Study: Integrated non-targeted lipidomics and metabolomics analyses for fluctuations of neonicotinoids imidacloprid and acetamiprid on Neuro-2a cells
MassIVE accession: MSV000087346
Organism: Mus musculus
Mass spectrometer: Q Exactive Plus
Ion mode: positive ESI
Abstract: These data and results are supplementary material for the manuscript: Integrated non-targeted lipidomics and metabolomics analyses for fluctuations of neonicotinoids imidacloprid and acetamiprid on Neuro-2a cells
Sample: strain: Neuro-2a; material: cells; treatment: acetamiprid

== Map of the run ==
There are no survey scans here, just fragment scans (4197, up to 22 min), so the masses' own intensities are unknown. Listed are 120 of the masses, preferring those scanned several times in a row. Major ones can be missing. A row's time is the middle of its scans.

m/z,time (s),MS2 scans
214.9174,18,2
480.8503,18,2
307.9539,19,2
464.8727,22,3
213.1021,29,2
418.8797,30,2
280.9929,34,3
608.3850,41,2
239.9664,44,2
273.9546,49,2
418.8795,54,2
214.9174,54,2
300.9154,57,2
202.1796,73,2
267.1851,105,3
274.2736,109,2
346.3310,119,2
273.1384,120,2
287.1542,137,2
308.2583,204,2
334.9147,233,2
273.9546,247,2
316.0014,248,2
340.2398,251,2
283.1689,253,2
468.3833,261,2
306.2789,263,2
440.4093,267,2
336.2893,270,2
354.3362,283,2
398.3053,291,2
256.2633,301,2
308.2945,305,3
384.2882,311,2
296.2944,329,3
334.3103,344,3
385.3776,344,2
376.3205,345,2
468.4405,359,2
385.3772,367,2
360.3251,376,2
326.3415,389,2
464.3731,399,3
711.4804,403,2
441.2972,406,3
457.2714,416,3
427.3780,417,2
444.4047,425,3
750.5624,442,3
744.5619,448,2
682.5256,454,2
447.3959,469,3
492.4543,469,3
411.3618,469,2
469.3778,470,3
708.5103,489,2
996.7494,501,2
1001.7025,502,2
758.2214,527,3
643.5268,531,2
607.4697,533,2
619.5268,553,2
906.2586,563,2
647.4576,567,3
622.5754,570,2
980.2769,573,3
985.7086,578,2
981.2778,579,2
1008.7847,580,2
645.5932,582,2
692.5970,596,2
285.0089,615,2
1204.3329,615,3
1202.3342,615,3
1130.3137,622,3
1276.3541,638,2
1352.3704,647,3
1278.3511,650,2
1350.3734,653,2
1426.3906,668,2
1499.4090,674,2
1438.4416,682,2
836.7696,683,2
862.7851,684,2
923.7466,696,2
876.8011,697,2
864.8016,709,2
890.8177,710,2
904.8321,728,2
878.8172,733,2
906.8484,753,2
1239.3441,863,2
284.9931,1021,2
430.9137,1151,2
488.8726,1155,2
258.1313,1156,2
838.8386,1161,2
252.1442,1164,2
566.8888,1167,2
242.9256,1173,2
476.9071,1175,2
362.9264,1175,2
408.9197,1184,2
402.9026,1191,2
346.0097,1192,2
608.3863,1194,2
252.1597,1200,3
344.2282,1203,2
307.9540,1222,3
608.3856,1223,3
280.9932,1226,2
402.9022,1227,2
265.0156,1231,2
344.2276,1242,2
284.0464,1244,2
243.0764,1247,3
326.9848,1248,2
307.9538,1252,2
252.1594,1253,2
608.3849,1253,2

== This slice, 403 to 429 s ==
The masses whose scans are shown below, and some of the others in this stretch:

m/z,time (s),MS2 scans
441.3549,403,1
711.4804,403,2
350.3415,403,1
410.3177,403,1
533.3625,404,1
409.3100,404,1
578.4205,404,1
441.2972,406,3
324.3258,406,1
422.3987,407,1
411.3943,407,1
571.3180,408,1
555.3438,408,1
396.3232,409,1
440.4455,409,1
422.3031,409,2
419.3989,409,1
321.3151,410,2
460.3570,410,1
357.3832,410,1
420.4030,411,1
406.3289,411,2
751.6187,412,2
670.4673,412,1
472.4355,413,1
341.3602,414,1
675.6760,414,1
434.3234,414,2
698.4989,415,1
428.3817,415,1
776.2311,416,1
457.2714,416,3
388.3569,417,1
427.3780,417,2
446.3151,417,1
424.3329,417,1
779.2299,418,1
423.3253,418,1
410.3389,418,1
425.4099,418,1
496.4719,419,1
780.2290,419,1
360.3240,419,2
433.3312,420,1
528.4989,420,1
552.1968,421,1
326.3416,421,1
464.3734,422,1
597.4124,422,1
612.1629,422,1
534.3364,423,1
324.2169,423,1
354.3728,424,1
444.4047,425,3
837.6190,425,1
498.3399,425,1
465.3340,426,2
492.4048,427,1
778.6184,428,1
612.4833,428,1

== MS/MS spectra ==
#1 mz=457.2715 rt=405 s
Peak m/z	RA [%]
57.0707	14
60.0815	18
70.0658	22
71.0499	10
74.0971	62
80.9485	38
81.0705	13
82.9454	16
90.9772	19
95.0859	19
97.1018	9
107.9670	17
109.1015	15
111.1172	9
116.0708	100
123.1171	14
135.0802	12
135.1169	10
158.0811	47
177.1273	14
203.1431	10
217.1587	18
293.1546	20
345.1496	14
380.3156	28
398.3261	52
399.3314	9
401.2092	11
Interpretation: Mass differences fit C4H8 to 401.2092. Fragments with one fitting formula: 135.1169 C10H15+, 116.0708 C5H10NO2+, 111.1172 C8H15+, 109.1015 C8H13+, 97.1018 C7H13+, 95.0859 C7H11+, 81.0705 C6H9+, 74.0971 C4H12N+, 71.0499 C4H7O+, 70.0658 C4H8N+, 60.0815 C3H10N+, 57.0707 C4H9+. Formula: undetermined. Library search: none.

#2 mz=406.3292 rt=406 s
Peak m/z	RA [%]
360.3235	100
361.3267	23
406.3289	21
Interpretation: C23H45NNaO3+; most likely C23H45NO3 as [M+Na]+. No structure assigned. (p = 0.71).
Peaks:
m/z 360.3235 C22H43NNaO+
m/z 406.3289 C23H45NNaO3+ precursor
Ranked candidates for C23H45NO3 [M+Na]+:
Serinolamide A, CCCCCCCCCCCCCC=CCCC(=O)N(C)C(CO)COC (0.26)
not listed (0.74)

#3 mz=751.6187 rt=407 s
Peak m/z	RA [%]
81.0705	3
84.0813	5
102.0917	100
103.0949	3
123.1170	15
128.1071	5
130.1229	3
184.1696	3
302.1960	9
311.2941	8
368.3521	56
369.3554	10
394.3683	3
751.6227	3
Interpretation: Fragments with one fitting formula: 128.1071 C7H14NO+, 102.0917 C5H12NO+, 84.0813 C5H10N+. Formula candidates: C44H83N2O7+ 0.33. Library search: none.

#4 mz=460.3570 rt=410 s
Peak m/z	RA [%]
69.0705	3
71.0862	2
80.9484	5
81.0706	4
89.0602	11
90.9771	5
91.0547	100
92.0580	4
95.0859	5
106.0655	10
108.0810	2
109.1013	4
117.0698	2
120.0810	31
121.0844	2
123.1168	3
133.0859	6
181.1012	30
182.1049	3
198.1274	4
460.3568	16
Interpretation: Ion formula probably C32H46NO+. (p = 0.78).
Peaks:
m/z 81.0706 C6H9+
m/z 91.0547 C7H7+
m/z 95.0859 C7H11+
m/z 106.0655 C7H8N+
m/z 120.0810 C8H10N+
m/z 181.1012 C14H13+
m/z 460.3568 C32H46NO+ precursor

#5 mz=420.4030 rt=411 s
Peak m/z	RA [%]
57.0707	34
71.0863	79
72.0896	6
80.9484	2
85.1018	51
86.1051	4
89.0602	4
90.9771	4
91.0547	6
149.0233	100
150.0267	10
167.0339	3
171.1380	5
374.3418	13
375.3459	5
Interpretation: C24H54NO4+; most likely C24H50O4 as [M+NH4]+. No structure assigned. (p = 0.94).
Peaks:
m/z 57.0707 C4H9+
m/z 71.0863 C5H11+
m/z 85.1018 C6H13+
m/z 91.0547 C7H7+
m/z 171.1380 C10H19O2+
Ranked candidates for C24H50O4 [M+NH4]+:
2-[2-(2-octadecoxyethoxy)ethoxy]ethanol, CCCCCCCCCCCCCCCCCCOCCOCCOCCO (0.23)
CC(C)CCCCCCCCCCCCCCCOCCOCCOCCO (in silico) (0.04)
not listed (0.73)

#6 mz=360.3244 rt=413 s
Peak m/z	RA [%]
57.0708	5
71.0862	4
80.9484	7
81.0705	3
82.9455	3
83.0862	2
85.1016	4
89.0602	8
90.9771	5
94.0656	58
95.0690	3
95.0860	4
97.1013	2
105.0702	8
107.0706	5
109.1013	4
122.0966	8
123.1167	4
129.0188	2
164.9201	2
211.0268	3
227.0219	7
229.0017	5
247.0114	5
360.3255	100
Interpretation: Ion formula probably C22H43NNaO+. This ion alone may not settle the call. (p = 0.58).
Peaks:
m/z 57.0708 C4H9+
m/z 71.0862 C5H11+
m/z 81.0705 C6H9+
m/z 85.1016 C6H13+
m/z 94.0656 C6H8N+
m/z 95.0860 C7H11+
m/z 105.0702 C8H9+
m/z 109.1013 C8H13+
m/z 122.0966 C8H12N+
m/z 360.3255 C22H43NNaO+ precursor

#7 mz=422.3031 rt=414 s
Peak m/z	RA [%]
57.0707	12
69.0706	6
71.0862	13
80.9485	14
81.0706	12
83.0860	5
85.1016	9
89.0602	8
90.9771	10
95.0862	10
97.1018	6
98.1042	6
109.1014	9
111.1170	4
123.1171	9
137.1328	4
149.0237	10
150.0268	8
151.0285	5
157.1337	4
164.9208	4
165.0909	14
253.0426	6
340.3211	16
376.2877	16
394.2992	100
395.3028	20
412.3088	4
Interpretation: Ion formula probably C23H45KNO3+. This ion alone may not settle the call. Some main peaks are unassigned, so the spectrum may be mixed.

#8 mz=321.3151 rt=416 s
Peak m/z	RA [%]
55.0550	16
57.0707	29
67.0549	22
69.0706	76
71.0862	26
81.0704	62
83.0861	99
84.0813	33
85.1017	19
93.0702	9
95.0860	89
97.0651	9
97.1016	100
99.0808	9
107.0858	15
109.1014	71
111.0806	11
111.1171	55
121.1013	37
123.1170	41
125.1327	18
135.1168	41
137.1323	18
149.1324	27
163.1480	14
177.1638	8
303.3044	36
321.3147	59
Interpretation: Fragments with one fitting formula: 163.1480 C12H19+, 149.1324 C11H17+, 137.1323 C10H17+, 135.1168 C10H15+, 125.1327 C9H17+, 121.1013 C9H13+, 111.1171 C8H15+, 111.0806 C7H11O+, 109.1014 C8H13+, 107.0858 C8H11+, 99.0808 C6H11O+, 97.1016 C7H13+, 97.0651 C6H9O+, 95.0860 C7H11+, 93.0702 C7H9+, 85.1017 C6H13+, 84.0813 C5H10N+, 83.0861 C6H11+, 81.0704 C6H9+, 71.0862 C5H11+, 69.0706 C5H9+, 67.0549 C5H7+, 57.0707 C4H9+, 55.0550 C4H7+. Formula: undetermined. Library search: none.

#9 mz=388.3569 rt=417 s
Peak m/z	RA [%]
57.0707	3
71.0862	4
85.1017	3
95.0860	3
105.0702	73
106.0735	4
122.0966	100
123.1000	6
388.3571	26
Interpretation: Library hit: CCCCCCCCCCCCCCCCCC(=O)NCCc1ccccc1; C26H45NO; [M+H]+. Chain isomers are possible.
Peaks:
m/z 57.0707 C4H9+
m/z 71.0862 C5H11+
m/z 85.1017 C6H13+
m/z 95.0860 C7H11+
m/z 105.0702 C8H9+
m/z 122.0966 C8H12N+
m/z 388.3571 C26H46NO+ precursor

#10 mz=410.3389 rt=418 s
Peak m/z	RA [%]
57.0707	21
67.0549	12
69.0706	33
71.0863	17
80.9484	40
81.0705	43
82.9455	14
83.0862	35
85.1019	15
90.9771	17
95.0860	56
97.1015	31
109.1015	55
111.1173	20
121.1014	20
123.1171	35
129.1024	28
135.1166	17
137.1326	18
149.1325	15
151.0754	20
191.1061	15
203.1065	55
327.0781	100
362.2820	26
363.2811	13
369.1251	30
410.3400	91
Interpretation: Elutes with scan 9, and the two masses fit one molecule, C26H45NO, as [M+H]+ there and [M+Na]+ here. The ion is then C26H45NNaO+.
Peaks:
m/z 57.0707 C4H9+
m/z 67.0549 C5H7+
m/z 69.0706 C5H9+
m/z 71.0863 C5H11+
m/z 81.0705 C6H9+
m/z 83.0862 C6H11+
m/z 85.1019 C6H13+
m/z 95.0860 C7H11+
m/z 97.1015 C7H13+
m/z 109.1015 C8H13+
m/z 111.1173 C8H15+
m/z 121.1014 C9H13+
m/z 135.1166 C10H15+
m/z 137.1326 C10H17+
m/z 149.1325 C11H17+
m/z 410.3400 C26H45NNaO+ precursor

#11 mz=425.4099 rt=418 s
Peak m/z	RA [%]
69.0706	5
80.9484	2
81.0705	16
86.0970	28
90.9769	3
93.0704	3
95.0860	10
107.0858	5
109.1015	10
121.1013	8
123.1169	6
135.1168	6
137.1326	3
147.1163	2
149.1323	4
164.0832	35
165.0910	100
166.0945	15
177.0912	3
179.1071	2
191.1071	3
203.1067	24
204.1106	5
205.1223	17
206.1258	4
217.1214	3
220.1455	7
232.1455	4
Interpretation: Formula candidates: C26H53N2O2+ 0.60. The first would be C26H52N2O2 as [M+H]+. Under C26H53N2O2+: assigned product ions: 165.0910 C10H13O2+, 135.1168 C10H15+, 121.1013 C9H13+, 109.1015 C8H13+, 107.0858 C8H11+, 95.0860 C7H11+, 86.0970 C5H12N+, 81.0705 C6H9+, 69.0706 C5H9+. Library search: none.

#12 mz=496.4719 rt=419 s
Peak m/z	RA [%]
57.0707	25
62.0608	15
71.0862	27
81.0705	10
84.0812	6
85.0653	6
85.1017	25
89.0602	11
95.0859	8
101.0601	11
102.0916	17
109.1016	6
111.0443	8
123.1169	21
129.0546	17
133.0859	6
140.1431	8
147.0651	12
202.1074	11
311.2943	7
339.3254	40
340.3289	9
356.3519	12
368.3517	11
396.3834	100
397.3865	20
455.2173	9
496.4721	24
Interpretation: Ion formula probably C31H62NO3+. (p = 0.88).
Peaks:
m/z 57.0707 C4H9+
m/z 62.0608 C2H8NO+
m/z 71.0862 C5H11+
m/z 81.0705 C6H9+
m/z 84.0812 C5H10N+
m/z 85.0653 C5H9O+
m/z 85.1017 C6H13+
m/z 95.0859 C7H11+
m/z 101.0601 C5H9O2+
m/z 102.0916 C5H12NO+
m/z 109.1016 C8H13+
m/z 111.0443 C6H7O2+
m/z 129.0546 C6H9O3+
m/z 140.1431 C9H18N+
m/z 311.2943 C20H39O2+
m/z 339.3254 C22H43O2+
m/z 356.3519 C22H46NO2+
m/z 368.3517 C23H46NO2+
m/z 396.3834 C25H50NO2+
m/z 496.4721 C31H62NO3+ precursor
Ranked candidates for C31H61NO3 [M+H]+:
CCCCCCCCCCCCCCCCCCCC(=O)OCCN1C(C)(C)CC(O)CC1(C)C (in silico) (0.14)
not listed (0.86)

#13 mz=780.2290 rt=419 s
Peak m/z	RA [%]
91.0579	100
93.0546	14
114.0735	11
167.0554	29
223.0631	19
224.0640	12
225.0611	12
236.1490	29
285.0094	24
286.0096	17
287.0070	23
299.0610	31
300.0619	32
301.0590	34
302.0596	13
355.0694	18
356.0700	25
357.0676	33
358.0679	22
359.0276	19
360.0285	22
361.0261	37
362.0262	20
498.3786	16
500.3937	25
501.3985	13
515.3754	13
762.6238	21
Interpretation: Fragments with one fitting formula: 93.0546 C3H9O3+. Formula: undetermined. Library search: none.

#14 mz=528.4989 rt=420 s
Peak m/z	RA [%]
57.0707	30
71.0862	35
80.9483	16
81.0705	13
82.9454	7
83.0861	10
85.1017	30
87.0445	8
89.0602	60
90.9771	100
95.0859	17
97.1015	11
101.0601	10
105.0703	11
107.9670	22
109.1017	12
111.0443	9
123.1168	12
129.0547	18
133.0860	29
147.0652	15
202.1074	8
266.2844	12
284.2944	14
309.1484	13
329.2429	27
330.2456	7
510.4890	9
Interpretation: Ion formula probably C32H66NO4+. This ion alone may not settle the call. (p = 0.70).
Peaks:
m/z 57.0707 C4H9+
m/z 71.0862 C5H11+
m/z 81.0705 C6H9+
m/z 83.0861 C6H11+
m/z 85.1017 C6H13+
m/z 87.0445 C4H7O2+
m/z 95.0859 C7H11+
m/z 97.1015 C7H13+
m/z 101.0601 C5H9O2+
m/z 105.0703 C8H9+
m/z 109.1017 C8H13+
m/z 111.0443 C6H7O2+
m/z 129.0547 C6H9O3+
m/z 147.0652 C6H11O4+
m/z 266.2844 C18H36N+
m/z 284.2944 C18H38NO+
m/z 510.4890 C32H64NO3+

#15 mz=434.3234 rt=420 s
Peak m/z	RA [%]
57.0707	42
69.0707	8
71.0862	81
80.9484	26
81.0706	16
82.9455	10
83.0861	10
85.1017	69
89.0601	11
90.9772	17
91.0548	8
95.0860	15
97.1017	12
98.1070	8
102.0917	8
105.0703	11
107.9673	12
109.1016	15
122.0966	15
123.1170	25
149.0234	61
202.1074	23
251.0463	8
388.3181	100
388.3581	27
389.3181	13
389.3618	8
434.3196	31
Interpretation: Mass differences fit CH2O2 to 388.3181. Fragments with one fitting formula: 122.0966 C8H12N+, 109.1016 C8H13+, 105.0703 C8H9+, 102.0917 C5H12NO+, 97.1017 C7H13+, 95.0860 C7H11+, 91.0548 C7H7+, 89.0601 C4H9O2+, 85.1017 C6H13+, 83.0861 C6H11+, 81.0706 C6H9+, 71.0862 C5H11+, 69.0707 C5H9+, 57.0707 C4H9+. Formula: undetermined. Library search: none.

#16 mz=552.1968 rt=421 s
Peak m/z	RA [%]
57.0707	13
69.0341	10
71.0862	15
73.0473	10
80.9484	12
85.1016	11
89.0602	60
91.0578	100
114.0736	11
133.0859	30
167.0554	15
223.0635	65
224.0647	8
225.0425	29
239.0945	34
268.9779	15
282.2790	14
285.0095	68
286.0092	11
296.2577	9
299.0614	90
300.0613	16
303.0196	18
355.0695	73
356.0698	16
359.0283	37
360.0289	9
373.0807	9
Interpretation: Fragments with one fitting formula: 89.0602 C4H9O2+, 85.1016 C6H13+, 71.0862 C5H11+, 69.0341 C4H5O+, 57.0707 C4H9+. Formula: undetermined. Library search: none.

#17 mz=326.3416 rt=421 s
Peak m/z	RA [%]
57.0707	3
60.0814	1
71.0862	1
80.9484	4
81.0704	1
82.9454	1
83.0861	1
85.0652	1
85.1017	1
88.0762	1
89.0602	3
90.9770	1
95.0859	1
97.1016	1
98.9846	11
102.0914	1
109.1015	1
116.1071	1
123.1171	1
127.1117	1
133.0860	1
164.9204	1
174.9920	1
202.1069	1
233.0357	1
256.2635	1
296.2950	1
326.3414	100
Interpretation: Fragments with one fitting formula: 116.1071 C6H14NO+, 109.1015 C8H13+, 102.0914 C5H12NO+, 97.1016 C7H13+, 95.0859 C7H11+, 89.0602 C4H9O2+, 88.0762 C4H10NO+, 85.1017 C6H13+, 83.0861 C6H11+, 81.0704 C6H9+, 71.0862 C5H11+, 60.0814 C3H10N+, 57.0707 C4H9+. Formula: undetermined. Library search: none.

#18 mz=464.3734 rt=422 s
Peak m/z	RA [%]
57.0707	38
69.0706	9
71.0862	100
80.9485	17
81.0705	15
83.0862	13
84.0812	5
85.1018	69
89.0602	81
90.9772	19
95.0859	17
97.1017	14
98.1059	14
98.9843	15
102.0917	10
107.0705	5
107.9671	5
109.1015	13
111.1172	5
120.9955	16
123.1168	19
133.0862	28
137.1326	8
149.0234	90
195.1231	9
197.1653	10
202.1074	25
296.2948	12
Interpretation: Ion formula probably C28H50NO4+. (p = 0.56).
Peaks:
m/z 57.0707 C4H9+
m/z 69.0706 C5H9+
m/z 71.0862 C5H11+
m/z 81.0705 C6H9+
m/z 83.0862 C6H11+
m/z 85.1018 C6H13+
m/z 95.0859 C7H11+
m/z 97.1017 C7H13+
m/z 107.0705 C4H11O3+
m/z 109.1015 C8H13+
m/z 111.1172 C8H15+
m/z 137.1326 C10H17+
m/z 149.0234 C8H5O3+
m/z 202.1074 C9H16NO4+
m/z 296.2948 C19H38NO+

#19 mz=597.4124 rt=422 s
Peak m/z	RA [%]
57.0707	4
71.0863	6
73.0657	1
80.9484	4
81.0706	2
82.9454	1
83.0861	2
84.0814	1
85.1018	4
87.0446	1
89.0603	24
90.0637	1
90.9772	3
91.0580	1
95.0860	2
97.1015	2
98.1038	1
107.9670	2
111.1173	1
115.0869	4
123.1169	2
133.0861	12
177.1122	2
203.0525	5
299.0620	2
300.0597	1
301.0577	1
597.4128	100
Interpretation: Ion formula probably C35H58NaO6+. (p = 0.62).
Peaks:
m/z 57.0707 C4H9+
m/z 71.0863 C5H11+
m/z 81.0706 C6H9+
m/z 83.0861 C6H11+
m/z 85.1018 C6H13+
m/z 87.0446 C4H7O2+
m/z 95.0860 C7H11+
m/z 97.1015 C7H13+
m/z 203.0525 C6H12NaO6+
m/z 597.4128 C35H58NaO6+ precursor
Ranked candidates for C35H58O6 [M+Na]+:
Clerosterol glucoside, C=C(C)C(CC)CCC(C)C1CCC2C3CC=C4CC(OC5OC(CO)C(O)C(O)C5O)CCC4(C)C3CCC12C (0.15)
not listed (0.85)

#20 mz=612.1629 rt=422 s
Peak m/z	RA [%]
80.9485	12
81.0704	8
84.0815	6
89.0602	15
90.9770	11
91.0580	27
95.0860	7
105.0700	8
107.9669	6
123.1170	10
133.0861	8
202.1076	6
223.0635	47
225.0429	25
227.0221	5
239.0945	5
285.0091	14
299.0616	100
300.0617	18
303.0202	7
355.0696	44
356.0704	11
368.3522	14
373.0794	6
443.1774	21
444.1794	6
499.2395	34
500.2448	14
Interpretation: Likely siloxane background ion. (p = 0.95)

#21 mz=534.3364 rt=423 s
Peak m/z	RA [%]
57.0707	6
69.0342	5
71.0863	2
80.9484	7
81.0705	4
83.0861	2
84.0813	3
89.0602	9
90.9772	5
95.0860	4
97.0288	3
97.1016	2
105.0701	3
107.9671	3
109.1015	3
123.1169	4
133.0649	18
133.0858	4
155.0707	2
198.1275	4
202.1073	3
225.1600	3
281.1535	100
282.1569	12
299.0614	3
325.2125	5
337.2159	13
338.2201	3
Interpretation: Fragments with one fitting formula: 89.0602 C4H9O2+, 57.0707 C4H9+. Formula candidates: C27H53NO5PS+ 0.08. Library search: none.

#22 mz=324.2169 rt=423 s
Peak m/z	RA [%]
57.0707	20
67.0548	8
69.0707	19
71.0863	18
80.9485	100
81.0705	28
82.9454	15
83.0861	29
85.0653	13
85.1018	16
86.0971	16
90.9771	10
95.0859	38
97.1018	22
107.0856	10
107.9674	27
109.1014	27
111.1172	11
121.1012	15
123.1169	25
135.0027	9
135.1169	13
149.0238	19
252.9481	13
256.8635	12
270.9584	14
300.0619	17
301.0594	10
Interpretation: Ion formula probably C18H30NO4+. (p = 0.60).
Peaks:
m/z 57.0707 C4H9+
m/z 67.0548 C5H7+
m/z 69.0707 C5H9+
m/z 71.0863 C5H11+
m/z 81.0705 C6H9+
m/z 83.0861 C6H11+
m/z 85.0653 C5H9O+
m/z 85.1018 C6H13+
m/z 95.0859 C7H11+
m/z 97.1018 C7H13+
m/z 107.0856 C8H11+
m/z 109.1014 C8H13+
m/z 111.1172 C8H15+
m/z 121.1012 C9H13+
m/z 135.1169 C10H15+
m/z 149.0238 C8H5O3+

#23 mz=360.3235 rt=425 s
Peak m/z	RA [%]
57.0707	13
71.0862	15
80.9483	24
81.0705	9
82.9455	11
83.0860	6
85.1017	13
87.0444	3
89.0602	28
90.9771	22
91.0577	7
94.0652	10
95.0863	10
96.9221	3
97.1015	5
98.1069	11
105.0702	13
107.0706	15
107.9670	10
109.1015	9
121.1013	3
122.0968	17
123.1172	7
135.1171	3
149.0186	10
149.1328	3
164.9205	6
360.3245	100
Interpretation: Ion formula C22H43NNaO+; adduct and structure open. This ion alone may not settle the call. (p = 0.94).
Peaks:
m/z 57.0707 C4H9+
m/z 71.0862 C5H11+
m/z 81.0705 C6H9+
m/z 83.0860 C6H11+
m/z 85.1017 C6H13+
m/z 94.0652 C6H8N+
m/z 95.0863 C7H11+
m/z 97.1015 C7H13+
m/z 105.0702 C8H9+
m/z 109.1015 C8H13+
m/z 121.1013 C9H13+
m/z 122.0968 C8H12N+
m/z 135.1171 C10H15+
m/z 149.1328 C11H17+
m/z 360.3245 C22H43NNaO+ precursor

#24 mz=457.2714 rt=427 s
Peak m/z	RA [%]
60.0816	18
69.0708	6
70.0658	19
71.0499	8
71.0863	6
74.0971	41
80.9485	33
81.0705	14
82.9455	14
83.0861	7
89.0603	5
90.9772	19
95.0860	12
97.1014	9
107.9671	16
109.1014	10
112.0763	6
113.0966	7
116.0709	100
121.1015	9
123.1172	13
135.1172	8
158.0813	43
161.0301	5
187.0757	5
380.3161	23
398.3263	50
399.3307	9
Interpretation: Fragments with one fitting formula: 135.1172 C10H15+, 121.1015 C9H13+, 116.0709 C5H10NO2+, 113.0966 C7H13O+, 112.0763 C6H10NO+, 109.1014 C8H13+, 97.1014 C7H13+, 95.0860 C7H11+, 89.0603 C4H9O2+, 83.0861 C6H11+, 81.0705 C6H9+, 74.0971 C4H12N+, 71.0863 C5H11+, 71.0499 C4H7O+, 70.0658 C4H8N+, 60.0816 C3H10N+. Formula: undetermined. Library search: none.

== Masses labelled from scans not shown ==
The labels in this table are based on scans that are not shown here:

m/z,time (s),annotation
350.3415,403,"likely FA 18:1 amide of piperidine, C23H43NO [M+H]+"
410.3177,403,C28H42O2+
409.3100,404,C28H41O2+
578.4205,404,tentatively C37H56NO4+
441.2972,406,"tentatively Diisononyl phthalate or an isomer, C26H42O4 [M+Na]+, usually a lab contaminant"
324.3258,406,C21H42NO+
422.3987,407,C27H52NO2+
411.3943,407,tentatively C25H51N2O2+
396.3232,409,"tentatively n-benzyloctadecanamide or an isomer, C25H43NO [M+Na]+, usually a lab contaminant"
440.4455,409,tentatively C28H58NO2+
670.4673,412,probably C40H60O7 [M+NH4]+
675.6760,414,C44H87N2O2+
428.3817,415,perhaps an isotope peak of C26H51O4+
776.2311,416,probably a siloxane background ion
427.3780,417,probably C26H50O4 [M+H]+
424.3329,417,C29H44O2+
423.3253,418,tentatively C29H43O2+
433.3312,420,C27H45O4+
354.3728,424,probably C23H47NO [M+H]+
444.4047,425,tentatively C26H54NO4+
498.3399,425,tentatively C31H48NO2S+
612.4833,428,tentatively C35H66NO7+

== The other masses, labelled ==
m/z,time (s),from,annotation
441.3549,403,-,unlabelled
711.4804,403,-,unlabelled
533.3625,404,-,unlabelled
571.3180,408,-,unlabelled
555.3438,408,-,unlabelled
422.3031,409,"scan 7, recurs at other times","tentatively C23H45KNO3+ (the spectrum may be mixed) (perhaps background, or a peak's tail)"
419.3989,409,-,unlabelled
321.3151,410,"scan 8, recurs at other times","unlabelled (perhaps background, or a peak's tail)"
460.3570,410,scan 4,tentatively C32H46NO+
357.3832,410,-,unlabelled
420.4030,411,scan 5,probably C24H50O4 [M+NH4]+
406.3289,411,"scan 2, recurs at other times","probably C23H45NO3 [M+Na]+ (perhaps background, or a peak's tail)"
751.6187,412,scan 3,unlabelled
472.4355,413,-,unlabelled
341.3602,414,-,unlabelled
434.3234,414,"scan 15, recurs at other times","unlabelled (perhaps background, or a peak's tail)"
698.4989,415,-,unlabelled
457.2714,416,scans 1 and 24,unlabelled
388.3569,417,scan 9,"putatively CCCCCCCCCCCCCCCCCC(=O)NCCc1ccccc1 or an isomer, C26H45NO [M+H]+"
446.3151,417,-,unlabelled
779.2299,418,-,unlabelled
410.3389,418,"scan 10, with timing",probably [M+Na]+ of the molecule that gives 388.3569 (putatively CCCCCCCCCCCCCCCCCC(=O)NCCc1ccccc1 or an isomer)
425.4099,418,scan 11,unlabelled
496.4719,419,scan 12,tentatively C31H62NO3+
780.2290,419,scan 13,unlabelled
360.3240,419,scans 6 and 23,tentatively C22H43NNaO+
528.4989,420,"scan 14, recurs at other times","tentatively C32H66NO4+ (perhaps background, or a peak's tail)"
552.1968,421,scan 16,unlabelled
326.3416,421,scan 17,unlabelled
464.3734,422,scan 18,tentatively C28H50NO4+
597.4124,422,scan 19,tentatively C35H58NaO6+
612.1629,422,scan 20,probably a siloxane background ion
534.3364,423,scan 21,unlabelled
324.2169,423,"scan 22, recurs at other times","tentatively C18H30NO4+ (perhaps background, or a peak's tail)"
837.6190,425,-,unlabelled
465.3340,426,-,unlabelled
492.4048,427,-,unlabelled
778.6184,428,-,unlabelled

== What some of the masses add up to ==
- At 417 s, 2 masses probably come from one molecule, putatively CCCCCCCCCCCCCCCCCC(=O)NCCc1ccccc1 or an isomer (C26H45NO): 388.3569 [M+H]+ and 410.3389 [M+Na]+.